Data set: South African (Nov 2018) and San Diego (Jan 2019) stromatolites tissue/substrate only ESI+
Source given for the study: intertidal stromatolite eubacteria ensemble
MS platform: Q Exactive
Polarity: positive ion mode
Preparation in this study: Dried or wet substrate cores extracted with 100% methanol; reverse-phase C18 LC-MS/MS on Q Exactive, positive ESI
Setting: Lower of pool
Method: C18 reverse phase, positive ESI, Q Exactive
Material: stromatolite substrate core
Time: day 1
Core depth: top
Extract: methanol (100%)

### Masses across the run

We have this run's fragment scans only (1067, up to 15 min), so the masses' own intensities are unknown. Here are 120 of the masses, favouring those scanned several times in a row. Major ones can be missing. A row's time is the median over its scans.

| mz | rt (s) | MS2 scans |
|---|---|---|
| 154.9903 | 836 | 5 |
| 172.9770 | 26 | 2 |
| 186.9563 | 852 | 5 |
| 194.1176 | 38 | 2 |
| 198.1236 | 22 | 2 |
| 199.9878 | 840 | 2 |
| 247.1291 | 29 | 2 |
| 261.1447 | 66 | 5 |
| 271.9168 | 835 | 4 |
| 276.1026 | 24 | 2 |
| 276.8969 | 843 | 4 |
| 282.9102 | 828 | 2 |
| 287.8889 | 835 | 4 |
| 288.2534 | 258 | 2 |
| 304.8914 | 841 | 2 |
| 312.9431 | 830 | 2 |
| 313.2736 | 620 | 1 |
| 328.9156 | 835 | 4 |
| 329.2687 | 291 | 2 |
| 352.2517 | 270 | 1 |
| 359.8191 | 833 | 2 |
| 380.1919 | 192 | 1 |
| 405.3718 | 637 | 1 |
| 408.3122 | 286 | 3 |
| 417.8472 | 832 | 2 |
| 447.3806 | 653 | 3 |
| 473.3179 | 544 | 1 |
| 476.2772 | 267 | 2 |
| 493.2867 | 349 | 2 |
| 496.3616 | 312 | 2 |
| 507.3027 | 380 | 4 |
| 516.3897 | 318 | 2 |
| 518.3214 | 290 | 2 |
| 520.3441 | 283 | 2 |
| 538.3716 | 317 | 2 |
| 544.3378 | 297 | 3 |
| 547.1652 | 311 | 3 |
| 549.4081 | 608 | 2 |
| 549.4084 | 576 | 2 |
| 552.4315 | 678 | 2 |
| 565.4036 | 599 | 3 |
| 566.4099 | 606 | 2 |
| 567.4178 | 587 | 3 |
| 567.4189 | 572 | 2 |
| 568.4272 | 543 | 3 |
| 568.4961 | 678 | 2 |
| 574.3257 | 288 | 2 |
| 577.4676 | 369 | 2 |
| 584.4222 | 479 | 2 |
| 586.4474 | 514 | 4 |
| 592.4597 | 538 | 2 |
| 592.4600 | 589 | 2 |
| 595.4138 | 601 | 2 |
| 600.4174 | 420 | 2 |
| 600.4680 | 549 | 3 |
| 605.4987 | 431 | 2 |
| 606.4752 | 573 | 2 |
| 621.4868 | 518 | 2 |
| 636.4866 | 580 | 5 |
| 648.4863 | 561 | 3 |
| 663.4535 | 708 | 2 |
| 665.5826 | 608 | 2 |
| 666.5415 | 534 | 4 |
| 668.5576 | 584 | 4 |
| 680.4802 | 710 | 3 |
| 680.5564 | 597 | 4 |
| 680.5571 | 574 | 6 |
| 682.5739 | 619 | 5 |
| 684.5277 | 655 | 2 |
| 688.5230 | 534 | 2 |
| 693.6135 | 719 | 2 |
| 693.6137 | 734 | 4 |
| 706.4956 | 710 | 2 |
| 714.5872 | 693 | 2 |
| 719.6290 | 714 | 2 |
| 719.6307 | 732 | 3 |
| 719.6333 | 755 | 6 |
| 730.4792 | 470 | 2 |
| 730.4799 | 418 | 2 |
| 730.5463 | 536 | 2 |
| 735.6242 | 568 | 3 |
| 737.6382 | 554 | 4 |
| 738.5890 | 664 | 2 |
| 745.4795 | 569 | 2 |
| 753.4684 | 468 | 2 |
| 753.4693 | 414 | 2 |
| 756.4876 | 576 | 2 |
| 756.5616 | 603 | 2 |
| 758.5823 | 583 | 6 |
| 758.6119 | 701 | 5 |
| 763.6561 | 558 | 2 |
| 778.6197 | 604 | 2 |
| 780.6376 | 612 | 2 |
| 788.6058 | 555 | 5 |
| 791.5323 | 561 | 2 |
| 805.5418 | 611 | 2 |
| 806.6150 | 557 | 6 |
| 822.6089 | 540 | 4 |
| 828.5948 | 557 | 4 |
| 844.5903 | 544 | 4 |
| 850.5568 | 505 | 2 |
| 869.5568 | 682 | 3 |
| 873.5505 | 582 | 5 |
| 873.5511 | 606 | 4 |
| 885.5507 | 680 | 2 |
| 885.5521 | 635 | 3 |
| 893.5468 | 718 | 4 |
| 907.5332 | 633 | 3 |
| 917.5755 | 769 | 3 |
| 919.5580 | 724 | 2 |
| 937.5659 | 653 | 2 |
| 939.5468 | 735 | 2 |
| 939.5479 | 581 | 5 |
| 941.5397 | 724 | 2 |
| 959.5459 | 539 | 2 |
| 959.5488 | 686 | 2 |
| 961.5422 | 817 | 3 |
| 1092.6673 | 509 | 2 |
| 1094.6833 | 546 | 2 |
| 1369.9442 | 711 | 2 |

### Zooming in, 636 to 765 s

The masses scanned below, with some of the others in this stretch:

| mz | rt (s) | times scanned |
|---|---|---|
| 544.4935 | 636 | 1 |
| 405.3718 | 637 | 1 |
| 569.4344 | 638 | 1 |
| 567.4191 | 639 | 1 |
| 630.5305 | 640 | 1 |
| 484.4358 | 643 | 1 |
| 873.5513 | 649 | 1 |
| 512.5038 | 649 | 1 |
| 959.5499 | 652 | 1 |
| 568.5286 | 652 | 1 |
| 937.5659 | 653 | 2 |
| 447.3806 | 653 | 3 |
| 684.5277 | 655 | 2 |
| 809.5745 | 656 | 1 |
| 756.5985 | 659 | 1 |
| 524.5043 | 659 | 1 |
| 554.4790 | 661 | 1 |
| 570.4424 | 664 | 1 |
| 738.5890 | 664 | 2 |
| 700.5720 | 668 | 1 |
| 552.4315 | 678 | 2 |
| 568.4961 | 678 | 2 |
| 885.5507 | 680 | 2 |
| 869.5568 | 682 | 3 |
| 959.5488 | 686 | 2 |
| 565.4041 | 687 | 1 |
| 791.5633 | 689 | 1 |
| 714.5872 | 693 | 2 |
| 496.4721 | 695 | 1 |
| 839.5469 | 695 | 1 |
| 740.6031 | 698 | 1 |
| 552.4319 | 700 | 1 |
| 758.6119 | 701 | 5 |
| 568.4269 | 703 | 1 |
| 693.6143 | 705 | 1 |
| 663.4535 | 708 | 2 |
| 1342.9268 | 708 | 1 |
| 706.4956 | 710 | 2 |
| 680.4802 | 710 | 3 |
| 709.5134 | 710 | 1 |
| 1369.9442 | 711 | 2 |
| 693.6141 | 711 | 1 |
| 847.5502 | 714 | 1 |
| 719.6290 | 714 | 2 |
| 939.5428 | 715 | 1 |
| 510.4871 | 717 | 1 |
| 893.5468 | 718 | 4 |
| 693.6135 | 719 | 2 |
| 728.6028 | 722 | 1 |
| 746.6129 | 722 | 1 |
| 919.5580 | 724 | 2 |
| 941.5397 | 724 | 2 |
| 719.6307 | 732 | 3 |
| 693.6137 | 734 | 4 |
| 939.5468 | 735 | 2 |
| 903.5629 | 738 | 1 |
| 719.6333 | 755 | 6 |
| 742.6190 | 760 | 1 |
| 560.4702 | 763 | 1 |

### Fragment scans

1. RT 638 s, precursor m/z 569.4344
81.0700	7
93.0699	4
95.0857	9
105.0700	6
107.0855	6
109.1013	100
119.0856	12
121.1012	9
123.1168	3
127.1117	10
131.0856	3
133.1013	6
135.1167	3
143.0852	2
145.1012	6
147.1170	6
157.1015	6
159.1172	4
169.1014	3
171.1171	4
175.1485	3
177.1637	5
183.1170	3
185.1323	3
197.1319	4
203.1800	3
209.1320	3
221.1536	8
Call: The ion is C40H57O2+. Class: Prenol lipids.
Annotated peaks: 81.0700 = C6H9+; 93.0699 = C7H9+; 95.0857 = C7H11+; 105.0700 = C8H9+; 107.0855 = C8H11+; 109.1013 = C8H13+; 119.0856 = C9H11+; 121.1012 = C9H13+; 127.1117 = C8H15O+; 133.1013 = C10H13+; 145.1012 = C11H13+; 147.1170 = C11H15+; 157.1015 = C12H13+; 177.1637 = C13H21+; 221.1536 = C14H21O2+

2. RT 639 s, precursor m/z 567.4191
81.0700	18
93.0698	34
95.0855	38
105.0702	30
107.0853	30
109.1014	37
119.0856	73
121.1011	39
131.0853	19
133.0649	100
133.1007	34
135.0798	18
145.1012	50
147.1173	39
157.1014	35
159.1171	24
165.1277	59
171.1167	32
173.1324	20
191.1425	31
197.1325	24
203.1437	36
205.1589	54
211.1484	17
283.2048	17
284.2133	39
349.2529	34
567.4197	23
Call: C40H55O2+; most likely C40H54O2 as [M+H]+. No structure assigned. Class: Prenol lipids.
Ranked candidates for C40H54O2 [M+H]+: 0.17 3'-Hydroxyechinenone, CC(C=CC=C(C)C=CC1=C(C)CC(O)CC1(C)C)=CC=CC=C(C)C=CC=C(C)C=CC1=C(C)C(=O)CCC1(C)C; 0.10 4'-hydroxyechinenone, CC(C=CC=C(C)C=CC1=C(C)C(=O)CCC1(C)C)=CC=CC=C(C)C=CC=C(C)C=CC1=C(C)C(O)CCC1(C)C; 0.04 CC(C=CC=C(C)C=CC1=C(C)C(=O)CCC1(C)C)=CC=CC=C(C)C=CC=C(C)C=CC1=C(C)CCC(O)C1(C)C; 0.69 something else
Annotated peaks: 81.0700 = C6H9+; 93.0698 = C7H9+; 95.0855 = C7H11+; 105.0702 = C8H9+; 107.0853 = C8H11+; 109.1014 = C8H13+; 119.0856 = C9H11+; 121.1011 = C9H13+; 131.0853 = C10H11+; 133.0649 = C9H9O+; 133.1007 = C10H13+; 135.0798 = C9H11O+; 145.1012 = C11H13+; 147.1173 = C11H15+; 157.1014 = C12H13+; 159.1171 = C12H15+; 165.1277 = C11H17O+; 171.1167 = C13H15+; 173.1324 = C13H17+; 191.1425 = C13H19O+; 197.1325 = C15H17+; 203.1437 = C14H19O+; 205.1589 = C14H21O+; 211.1484 = C16H19+; 283.2048 = C20H27O+; 284.2133 = C20H28O+•; 349.2529 = C25H33O+; 567.4197 = precursor

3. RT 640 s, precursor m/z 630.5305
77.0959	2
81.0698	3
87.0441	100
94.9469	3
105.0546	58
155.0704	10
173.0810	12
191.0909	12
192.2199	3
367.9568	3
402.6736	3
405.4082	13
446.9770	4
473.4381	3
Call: Level 4: C36H72NO7+.
Annotated peaks: 87.0441 = C4H7O2+; 105.0546 = C4H9O3+; 155.0704 = C8H11O3+; 173.0810 = C8H13O4+; 191.0909 = C8H15O5+; 405.4082 = C28H53O+

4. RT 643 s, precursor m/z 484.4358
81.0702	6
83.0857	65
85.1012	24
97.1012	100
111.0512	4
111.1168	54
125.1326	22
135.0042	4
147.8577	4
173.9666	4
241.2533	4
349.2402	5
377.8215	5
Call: Tentative composition C29H58NO4+.
Annotated peaks: 81.0702 = C6H9+; 83.0857 = C6H11+; 85.1012 = C6H13+; 97.1012 = C7H13+; 111.1168 = C8H15+; 125.1326 = C9H17+; 241.2533 = C16H33O+

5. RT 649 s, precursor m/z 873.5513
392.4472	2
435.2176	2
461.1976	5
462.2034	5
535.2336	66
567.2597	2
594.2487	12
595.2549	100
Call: C54H73N4O6+; most likely C54H72N4O6 as [M+H]+. No structure assigned. Class: Tetrapyrroles and derivatives.
Annotated peaks: 462.2034 = C26H28N3O5+; 535.2336 = C32H31N4O4+; 594.2487 = C34H34N4O6+•; 595.2549 = C34H35N4O6+

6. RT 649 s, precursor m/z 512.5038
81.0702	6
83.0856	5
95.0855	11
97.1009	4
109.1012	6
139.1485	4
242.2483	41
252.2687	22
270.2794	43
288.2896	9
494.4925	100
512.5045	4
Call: C32H66NO3+; most likely C32H65NO3 as [M+H]+. No structure assigned. Class: Sphingolipids.
Annotated peaks: 81.0702 = C6H9+; 83.0856 = C6H11+; 95.0855 = C7H11+; 97.1009 = C7H13+; 109.1012 = C8H13+; 139.1485 = C10H19+; 242.2483 = C15H32NO+; 252.2687 = C17H34N+; 270.2794 = C17H36NO+; 288.2896 = C17H38NO2+; 494.4925 = C32H64NO2+ (H2O lost); 512.5045 = precursor

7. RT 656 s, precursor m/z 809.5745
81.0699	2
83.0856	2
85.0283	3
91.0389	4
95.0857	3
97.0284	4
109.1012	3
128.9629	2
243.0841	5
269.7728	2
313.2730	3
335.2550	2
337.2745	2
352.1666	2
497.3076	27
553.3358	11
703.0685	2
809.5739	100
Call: Tentative composition C44H82NaO11+.
Annotated peaks: 81.0699 = C6H9+; 83.0856 = C6H11+; 85.0283 = C4H5O2+; 91.0389 = C3H7O3+; 95.0857 = C7H11+; 97.0284 = C5H5O2+; 109.1012 = C8H13+; 243.0841 = C9H16NaO6+; 313.2730 = C19H37O3+; 335.2550 = C19H36NaO3+; 337.2745 = C21H37O3+; 497.3076 = C25H46NaO8+; 553.3358 = C28H50NaO9+; 809.5739 = precursor

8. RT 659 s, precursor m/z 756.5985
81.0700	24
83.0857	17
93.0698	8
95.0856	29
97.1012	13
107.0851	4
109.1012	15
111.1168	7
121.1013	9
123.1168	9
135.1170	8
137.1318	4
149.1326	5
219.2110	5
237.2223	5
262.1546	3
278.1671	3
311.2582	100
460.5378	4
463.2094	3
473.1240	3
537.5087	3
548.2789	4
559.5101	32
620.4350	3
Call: Candidate ion formulas, none certain: C43H82NO9+, score 0.85. If right, neutral C43H81NO9, [M+H]+. Under C43H82NO9+: fragment formulas: 559.5101 C37H67O3+, 311.2582 C19H35O3+, 237.2223 C16H29O+, 219.2110 C16H27+, 149.1326 C11H17+, 137.1318 C10H17+, 135.1170 C10H15+, 123.1168 C9H15+, 121.1013 C9H13+, 111.1168 C8H15+, 109.1012 C8H13+, 107.0851 C8H11+, 97.1012 C7H13+, 95.0856 C7H11+, 93.0698 C7H9+, 83.0857 C6H11+, 81.0700 C6H9+.

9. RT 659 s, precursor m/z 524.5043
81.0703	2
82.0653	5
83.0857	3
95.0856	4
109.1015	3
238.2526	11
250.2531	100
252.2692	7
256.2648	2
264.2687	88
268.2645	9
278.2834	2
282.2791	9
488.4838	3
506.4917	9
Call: ceramide; Cer 33:1;O2; C33H65NO3; [M+H]+.
Annotated peaks: 82.0653 = C5H8N+; 95.0856 = C7H11+; 238.2526 = C16H32N+; 250.2531 = C17H32N+; 252.2692 = C17H34N+; 264.2687 = C18H34N+; 268.2645 = C17H34NO+; 282.2791 = C18H36NO+; 506.4917 = C33H64NO2+ (H2O lost)

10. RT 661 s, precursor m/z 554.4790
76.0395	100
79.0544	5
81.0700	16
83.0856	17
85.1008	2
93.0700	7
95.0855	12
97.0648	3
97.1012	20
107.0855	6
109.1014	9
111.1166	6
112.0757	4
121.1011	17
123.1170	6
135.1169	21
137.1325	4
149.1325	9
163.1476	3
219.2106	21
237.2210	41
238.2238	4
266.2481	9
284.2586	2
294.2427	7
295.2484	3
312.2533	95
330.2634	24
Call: The ion is C33H64NO5+.
Annotated peaks: 76.0395 = C2H6NO2+; 79.0544 = C6H7+; 81.0700 = C6H9+; 83.0856 = C6H11+; 93.0700 = C7H9+; 95.0855 = C7H11+; 97.1012 = C7H13+; 107.0855 = C8H11+; 109.1014 = C8H13+; 111.1166 = C8H15+; 121.1011 = C9H13+; 123.1170 = C9H15+; 135.1169 = C10H15+; 137.1325 = C10H17+; 149.1325 = C11H17+; 219.2106 = C16H27+; 237.2210 = C16H29O+; 266.2481 = C17H32NO+; 294.2427 = C18H32NO2+; 312.2533 = C18H34NO3+; 330.2634 = C18H36NO4+

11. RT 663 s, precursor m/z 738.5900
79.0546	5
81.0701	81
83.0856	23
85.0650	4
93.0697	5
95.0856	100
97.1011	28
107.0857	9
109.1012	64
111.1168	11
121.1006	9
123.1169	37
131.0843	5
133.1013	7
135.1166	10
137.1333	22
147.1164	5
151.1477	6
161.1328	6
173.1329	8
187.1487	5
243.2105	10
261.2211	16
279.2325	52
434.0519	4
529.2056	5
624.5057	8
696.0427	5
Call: Small ions: 173.1329 C13H17+, 161.1328 C12H17+, 151.1477 C11H19+, 137.1333 C10H17+, 135.1166 C10H15+, 133.1013 C10H13+, 123.1169 C9H15+, 121.1006 C9H13+, 111.1168 C8H15+, 109.1012 C8H13+, 107.0857 C8H11+, 97.1011 C7H13+, 95.0856 C7H11+, 83.0856 C6H11+, 81.0701 C6H9+, 79.0546 C6H7+. Candidate ion formulas, none certain: C43H80NO8+, score 0.48.

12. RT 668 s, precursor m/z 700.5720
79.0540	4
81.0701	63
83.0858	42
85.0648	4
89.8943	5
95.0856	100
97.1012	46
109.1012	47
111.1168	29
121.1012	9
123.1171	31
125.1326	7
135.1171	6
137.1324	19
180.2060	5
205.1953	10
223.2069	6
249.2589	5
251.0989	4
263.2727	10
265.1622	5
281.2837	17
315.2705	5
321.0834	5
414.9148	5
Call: Candidate ion formulas, none certain: C40H78NO8+, score 0.86. If right, neutral C40H77NO8, [M+H]+. Under C40H78NO8+: assigned product ions: 281.2837 C19H37O+, 263.2727 C19H35+, 205.1953 C15H25+, 137.1324 C10H17+, 135.1171 C10H15+, 125.1326 C9H17+, 123.1171 C9H15+, 121.1012 C9H13+, 111.1168 C8H15+, 109.1012 C8H13+, 97.1012 C7H13+, 95.0856 C7H11+, 85.0648 C5H9O+, 83.0858 C6H11+, 81.0701 C6H9+, 79.0540 C6H7+.

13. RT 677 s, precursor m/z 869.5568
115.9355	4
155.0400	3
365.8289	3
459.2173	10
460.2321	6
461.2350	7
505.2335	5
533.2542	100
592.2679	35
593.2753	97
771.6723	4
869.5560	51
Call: Tentative composition C55H73N4O5+.
Ranked candidates for C55H72N4O5 [M+H]+: 0.13 C=Cc1c(C)c2cc3nc(c4c5[nH]c(cc6nc(cc1[nH]2)C(C)=C6CC)c(C)c5C(=O)C4C(=O)OC)C(CCC(=O)OCC=C(C)CCC=C(C)CCCC(C)CCCC(C)C)C3C (in silico); 0.87 something else
Annotated peaks: 533.2542 = C33H33N4O3+; 592.2679 = C35H36N4O5+•; 593.2753 = C35H37N4O5+; 869.5560 = precursor

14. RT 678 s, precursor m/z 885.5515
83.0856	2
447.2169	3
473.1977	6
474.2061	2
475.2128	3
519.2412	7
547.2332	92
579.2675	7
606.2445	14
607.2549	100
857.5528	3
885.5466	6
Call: Tentatively Pheophytin-b, C=Cc1c(C)c2cc3nc(c4c5[nH]c(cc6nc(cc1[nH]2)C(C=O)=C6CC)c(C)c5C(=O)C4C(=O)OC)C(CCC(=O)OCC=C(C)CCCC(C)CCCC(C)CCCC(C)C)C3C or a related isomer (C55H72N4O6, [M+H]+). Class: Tetrapyrroles and derivatives.
Annotated peaks: 547.2332 = C33H31N4O4+; 606.2445 = C35H34N4O6+•; 607.2549 = C35H35N4O6+; 885.5466 = precursor

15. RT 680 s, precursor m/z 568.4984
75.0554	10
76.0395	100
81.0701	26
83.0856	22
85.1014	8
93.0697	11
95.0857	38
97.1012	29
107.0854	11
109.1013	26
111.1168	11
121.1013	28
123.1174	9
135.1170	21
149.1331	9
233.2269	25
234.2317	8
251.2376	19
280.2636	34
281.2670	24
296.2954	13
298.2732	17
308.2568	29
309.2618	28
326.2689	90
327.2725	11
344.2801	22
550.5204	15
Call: Small ions: 149.1331 C11H17+, 135.1170 C10H15+, 123.1174 C9H15+, 121.1013 C9H13+, 111.1168 C8H15+, 109.1013 C8H13+, 107.0854 C8H11+, 97.1012 C7H13+, 95.0857 C7H11+, 93.0697 C7H9+, 85.1014 C6H13+, 83.0856 C6H11+, 81.0701 C6H9+, 76.0395 C2H6NO2+, 75.0554 C2H7N2O+.

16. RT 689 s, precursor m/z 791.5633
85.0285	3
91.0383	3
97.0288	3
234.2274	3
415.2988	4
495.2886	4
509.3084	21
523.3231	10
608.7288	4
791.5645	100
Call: Small ions: 97.0288 C5H5O2+, 91.0383 C3H7O3+, 85.0285 C4H5O2+.

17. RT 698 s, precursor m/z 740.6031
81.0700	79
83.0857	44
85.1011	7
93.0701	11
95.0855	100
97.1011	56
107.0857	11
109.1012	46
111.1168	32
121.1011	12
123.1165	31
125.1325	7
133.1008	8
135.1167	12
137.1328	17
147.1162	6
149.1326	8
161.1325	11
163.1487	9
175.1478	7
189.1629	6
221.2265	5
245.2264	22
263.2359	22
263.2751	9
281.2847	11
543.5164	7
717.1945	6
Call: Candidate ion formulas, none certain: C43H82NO8+, score 0.84. If right, neutral C43H81NO8, [M+H]+. Under C43H82NO8+: fragment formulas: 281.2847 C19H37O+, 263.2359 C18H31O+, 245.2264 C18H29+, 221.2265 C16H29+, 189.1629 C14H21+, 175.1478 C13H19+, 163.1487 C12H19+, 161.1325 C12H17+, 149.1326 C11H17+, 147.1162 C11H15+, 137.1328 C10H17+, 135.1167 C10H15+, 133.1008 C10H13+, 125.1325 C9H17+, 123.1165 C9H15+, 121.1011 C9H13+, 111.1168 C8H15+, 109.1012 C8H13+, 107.0857 C8H11+, 97.1011 C7H13+, 95.0855 C7H11+, 93.0701 C7H9+, 85.1011 C6H13+, 83.0857 C6H11+, 81.0700 C6H9+.

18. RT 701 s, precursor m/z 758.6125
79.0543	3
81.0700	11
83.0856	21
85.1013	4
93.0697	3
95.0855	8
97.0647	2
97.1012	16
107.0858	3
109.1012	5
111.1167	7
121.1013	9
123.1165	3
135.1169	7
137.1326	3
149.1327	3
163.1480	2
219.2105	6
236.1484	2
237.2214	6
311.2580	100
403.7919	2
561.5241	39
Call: Candidate ion formulas, none certain: C43H84NO9+, score 0.61. If right, neutral C43H83NO9, [M+H]+. Under C43H84NO9+: fragment formulas: 561.5241 C37H69O3+, 311.2580 C19H35O3+, 237.2214 C16H29O+, 219.2105 C16H27+, 135.1169 C10H15+, 121.1013 C9H13+, 111.1167 C8H15+, 109.1012 C8H13+, 97.1012 C7H13+, 95.0855 C7H11+, 85.1013 C6H13+, 83.0856 C6H11+, 81.0700 C6H9+.

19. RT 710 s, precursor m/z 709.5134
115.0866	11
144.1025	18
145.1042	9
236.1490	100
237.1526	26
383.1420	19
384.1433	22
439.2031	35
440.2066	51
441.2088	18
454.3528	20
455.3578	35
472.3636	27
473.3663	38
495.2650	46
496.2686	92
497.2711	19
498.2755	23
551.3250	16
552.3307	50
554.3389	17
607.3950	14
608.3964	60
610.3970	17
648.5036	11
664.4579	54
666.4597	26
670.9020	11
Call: Small ions: 144.1025 C7H14NO2+, 115.0866 C5H11N2O+.

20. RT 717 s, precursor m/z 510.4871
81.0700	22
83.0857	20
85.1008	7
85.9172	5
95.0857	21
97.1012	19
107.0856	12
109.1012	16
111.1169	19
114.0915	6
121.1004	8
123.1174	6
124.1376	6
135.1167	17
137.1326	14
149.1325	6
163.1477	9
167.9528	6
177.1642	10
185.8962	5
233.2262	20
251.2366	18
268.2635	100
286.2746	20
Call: C32H64NO3+; most likely C32H63NO3 as [M+H]+. No structure assigned.
Annotated peaks: 81.0700 = C6H9+; 83.0857 = C6H11+; 85.1008 = C6H13+; 95.0857 = C7H11+; 97.1012 = C7H13+; 107.0856 = C8H11+; 109.1012 = C8H13+; 111.1169 = C8H15+; 114.0915 = C6H12NO+; 121.1004 = C9H13+; 123.1174 = C9H15+; 135.1167 = C10H15+; 137.1326 = C10H17+; 149.1325 = C11H17+; 163.1477 = C12H19+; 177.1642 = C13H21+; 233.2262 = C17H29+; 251.2366 = C17H31O+; 268.2635 = C17H34NO+; 286.2746 = C17H36NO2+

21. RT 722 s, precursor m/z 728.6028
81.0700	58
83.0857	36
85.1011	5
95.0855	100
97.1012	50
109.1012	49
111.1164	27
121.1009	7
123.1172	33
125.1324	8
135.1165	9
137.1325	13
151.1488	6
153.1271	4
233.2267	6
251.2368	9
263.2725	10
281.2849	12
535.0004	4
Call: Tentative composition C42H82NO8+.
Annotated peaks: 81.0700 = C6H9+; 83.0857 = C6H11+; 85.1011 = C6H13+; 95.0855 = C7H11+; 97.1012 = C7H13+; 109.1012 = C8H13+; 111.1164 = C8H15+; 121.1009 = C9H13+; 123.1172 = C9H15+; 125.1324 = C9H17+; 135.1165 = C10H15+; 137.1325 = C10H17+; 151.1488 = C11H19+; 153.1271 = C10H17O+; 233.2267 = C17H29+; 251.2368 = C17H31O+; 263.2725 = C19H35+; 281.2849 = C19H37O+

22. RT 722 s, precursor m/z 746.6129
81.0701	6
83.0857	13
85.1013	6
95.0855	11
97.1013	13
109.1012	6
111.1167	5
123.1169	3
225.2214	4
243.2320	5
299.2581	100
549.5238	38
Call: Tentative composition C42H84NO9+. This ion alone may not settle the call.
Annotated peaks: 81.0701 = C6H9+; 83.0857 = C6H11+; 85.1013 = C6H13+; 95.0855 = C7H11+; 97.1013 = C7H13+; 109.1012 = C8H13+; 111.1167 = C8H15+; 243.2320 = C15H31O2+; 299.2581 = C18H35O3+; 549.5238 = C36H69O3+

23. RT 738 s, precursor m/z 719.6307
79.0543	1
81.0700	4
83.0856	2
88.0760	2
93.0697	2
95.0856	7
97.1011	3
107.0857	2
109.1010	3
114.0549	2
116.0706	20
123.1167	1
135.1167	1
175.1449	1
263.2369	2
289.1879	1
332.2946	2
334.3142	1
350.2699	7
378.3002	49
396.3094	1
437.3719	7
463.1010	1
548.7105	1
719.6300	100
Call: Tentative composition C44H83N2O5+.
Annotated peaks: 81.0700 = C6H9+; 93.0697 = C7H9+; 95.0856 = C7H11+; 97.1011 = C7H13+; 107.0857 = C8H11+; 109.1010 = C8H13+; 116.0706 = C5H10NO2+; 263.2369 = C18H31O+; 350.2699 = C21H36NO3+; 378.3002 = C23H40NO3+; 437.3719 = C26H49N2O3+; 719.6300 = precursor

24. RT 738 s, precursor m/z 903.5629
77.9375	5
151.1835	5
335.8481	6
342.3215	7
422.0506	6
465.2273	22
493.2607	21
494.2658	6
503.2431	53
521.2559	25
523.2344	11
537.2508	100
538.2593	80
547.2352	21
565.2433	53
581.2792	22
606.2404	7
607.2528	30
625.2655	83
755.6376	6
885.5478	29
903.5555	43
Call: Tentatively C=Cc1c(C)c2cc3nc(c4c5nc(cc6[nH]c(cc1[nH]2)c(C)c6CC)C(C)=C5C(=O)OC4(O)C(=O)OC)C(CCC(=O)OCC=C(C)CCCC(C)CCCC(C)CCCC(C)C)C3C or a related isomer (C55H74N4O7, [M+H]+). Class: Tetrapyrroles and derivatives.
Annotated peaks: 521.2559 = C32H33N4O3+; 523.2344 = C31H31N4O4+; 537.2508 = C32H33N4O4+; 538.2593 = C34H36NO5+; 547.2352 = C33H31N4O4+; 565.2433 = C33H33N4O5+; 581.2792 = C36H39NO6+•; 607.2528 = C35H35N4O6+; 625.2655 = C35H37N4O7+; 903.5555 = precursor

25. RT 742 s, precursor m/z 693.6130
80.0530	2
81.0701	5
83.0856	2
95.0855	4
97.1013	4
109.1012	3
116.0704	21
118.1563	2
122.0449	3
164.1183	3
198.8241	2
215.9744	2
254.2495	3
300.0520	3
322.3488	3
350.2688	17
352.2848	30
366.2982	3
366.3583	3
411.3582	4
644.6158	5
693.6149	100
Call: Small ions: 164.1183 C9H14N3+, 116.0704 C5H10NO2+, 109.1012 C8H13+, 97.1013 C7H13+, 95.0855 C7H11+, 83.0856 C6H11+, 81.0701 C6H9+.

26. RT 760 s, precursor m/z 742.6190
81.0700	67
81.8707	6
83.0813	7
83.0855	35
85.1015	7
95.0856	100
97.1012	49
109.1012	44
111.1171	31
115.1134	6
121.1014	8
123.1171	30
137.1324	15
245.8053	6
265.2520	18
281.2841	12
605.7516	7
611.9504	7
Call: Tentative composition C43H84NO8+.
Annotated peaks: 81.0700 = C6H9+; 83.0855 = C6H11+; 85.1015 = C6H13+; 95.0856 = C7H11+; 97.1012 = C7H13+; 109.1012 = C8H13+; 111.1171 = C8H15+; 121.1014 = C9H13+; 123.1171 = C9H15+; 137.1324 = C10H17+; 265.2520 = C18H33O+; 281.2841 = C19H37O+

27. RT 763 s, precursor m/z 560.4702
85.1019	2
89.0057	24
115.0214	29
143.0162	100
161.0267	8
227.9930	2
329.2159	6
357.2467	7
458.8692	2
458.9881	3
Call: Tentatively dodecyl 3-(3-oxo-3-tetradecoxypropyl)sulfanylpropanoate, CCCCCCCCCCCCCCOC(=O)CCSCCC(=O)OCCCCCCCCCCCC or a related isomer (C32H62O4S, [M+NH4]+).
Annotated peaks: 89.0057 = C3H5OS+; 115.0214 = C5H7OS+; 143.0162 = C6H7O2S+; 161.0267 = C6H9O3S+

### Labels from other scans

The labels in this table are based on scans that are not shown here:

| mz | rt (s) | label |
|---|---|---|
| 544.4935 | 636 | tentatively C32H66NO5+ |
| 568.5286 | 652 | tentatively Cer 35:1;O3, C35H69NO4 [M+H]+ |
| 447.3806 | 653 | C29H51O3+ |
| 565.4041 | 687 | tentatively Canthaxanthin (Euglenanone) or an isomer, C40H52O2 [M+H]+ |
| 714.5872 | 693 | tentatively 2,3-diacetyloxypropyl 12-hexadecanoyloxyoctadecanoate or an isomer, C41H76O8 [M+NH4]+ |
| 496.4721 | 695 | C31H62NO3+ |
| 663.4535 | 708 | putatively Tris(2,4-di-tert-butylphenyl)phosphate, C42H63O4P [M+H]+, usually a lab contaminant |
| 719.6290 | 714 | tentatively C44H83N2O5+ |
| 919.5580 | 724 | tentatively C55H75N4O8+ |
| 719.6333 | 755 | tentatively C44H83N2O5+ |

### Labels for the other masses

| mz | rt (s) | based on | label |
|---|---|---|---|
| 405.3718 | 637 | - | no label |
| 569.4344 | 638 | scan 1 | C40H57O2+ |
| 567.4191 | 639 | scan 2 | probably C40H54O2 [M+H]+ |
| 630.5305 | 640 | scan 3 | C36H72NO7+ |
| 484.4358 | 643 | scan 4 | tentatively C29H58NO4+ |
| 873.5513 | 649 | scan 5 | probably C54H72N4O6 [M+H]+ |
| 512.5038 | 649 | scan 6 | probably C32H65NO3 [M+H]+ |
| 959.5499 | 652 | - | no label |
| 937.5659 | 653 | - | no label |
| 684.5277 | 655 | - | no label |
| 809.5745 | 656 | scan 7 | tentatively C44H82NaO11+ |
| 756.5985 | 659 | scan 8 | no label |
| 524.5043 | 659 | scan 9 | Cer 33:1;O2, C33H65NO3 [M+H]+ |
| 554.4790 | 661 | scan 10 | C33H64NO5+ |
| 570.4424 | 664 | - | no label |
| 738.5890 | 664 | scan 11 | no label |
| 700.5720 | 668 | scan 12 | no label |
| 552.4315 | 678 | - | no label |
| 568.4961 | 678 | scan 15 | no label |
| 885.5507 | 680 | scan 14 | tentatively Pheophytin-b or an isomer, C55H72N4O6 [M+H]+ |
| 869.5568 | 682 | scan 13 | tentatively C55H73N4O5+ |
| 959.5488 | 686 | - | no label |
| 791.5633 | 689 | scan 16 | no label |
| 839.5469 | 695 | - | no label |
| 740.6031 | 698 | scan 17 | no label |
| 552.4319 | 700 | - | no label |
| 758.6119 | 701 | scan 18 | no label |
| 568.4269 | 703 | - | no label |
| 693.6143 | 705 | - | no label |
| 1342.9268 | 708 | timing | probably [2M+NH4]+ of the molecule that gives 663.4535 (putatively Tris(2,4-di-tert-butylphenyl)phosphate), usually a lab contaminant |
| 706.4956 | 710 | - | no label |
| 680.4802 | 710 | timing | probably [M+NH4]+ of the molecule that gives 663.4535 (putatively Tris(2,4-di-tert-butylphenyl)phosphate), usually a lab contaminant |
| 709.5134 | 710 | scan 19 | no label |
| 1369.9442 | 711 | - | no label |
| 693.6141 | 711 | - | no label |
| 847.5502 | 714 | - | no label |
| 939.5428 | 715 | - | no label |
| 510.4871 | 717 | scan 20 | probably C32H63NO3 [M+H]+ |
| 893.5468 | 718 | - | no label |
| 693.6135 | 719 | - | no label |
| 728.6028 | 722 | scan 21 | tentatively C42H82NO8+ |
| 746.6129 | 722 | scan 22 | tentatively C42H84NO9+ |
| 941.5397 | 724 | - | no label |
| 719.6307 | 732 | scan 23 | tentatively C44H83N2O5+ |
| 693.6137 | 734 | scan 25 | no label |
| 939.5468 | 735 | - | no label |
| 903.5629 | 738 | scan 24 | tentatively C=Cc1c(C)c2cc3nc(c4c5nc(cc6[nH]c(cc1[nH]2)c(C)c6CC)C(C)=C5C(=O)OC4(O)C(=O)OC)C(CCC(=O)OCC=C(C)CCCC(C)CCCC(C)CCCC(C)C)C3C or an isomer, C55H74N4O7 [M+H]+ |
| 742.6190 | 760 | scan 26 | tentatively C43H84NO8+ |
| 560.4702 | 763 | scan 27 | tentatively dodecyl 3-(3-oxo-3-tetradecoxypropyl)sulfanylpropanoate or an isomer, C32H62O4S [M+NH4]+, usually a lab contaminant |

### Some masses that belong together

- At 708 s, 3 masses probably come from one molecule, putatively Tris(2,4-di-tert-butylphenyl)phosphate (C42H63O4P), usually a lab contaminant: 663.4535 [M+H]+, 680.4802 [M+NH4]+ and 1342.9268 [2M+NH4]+.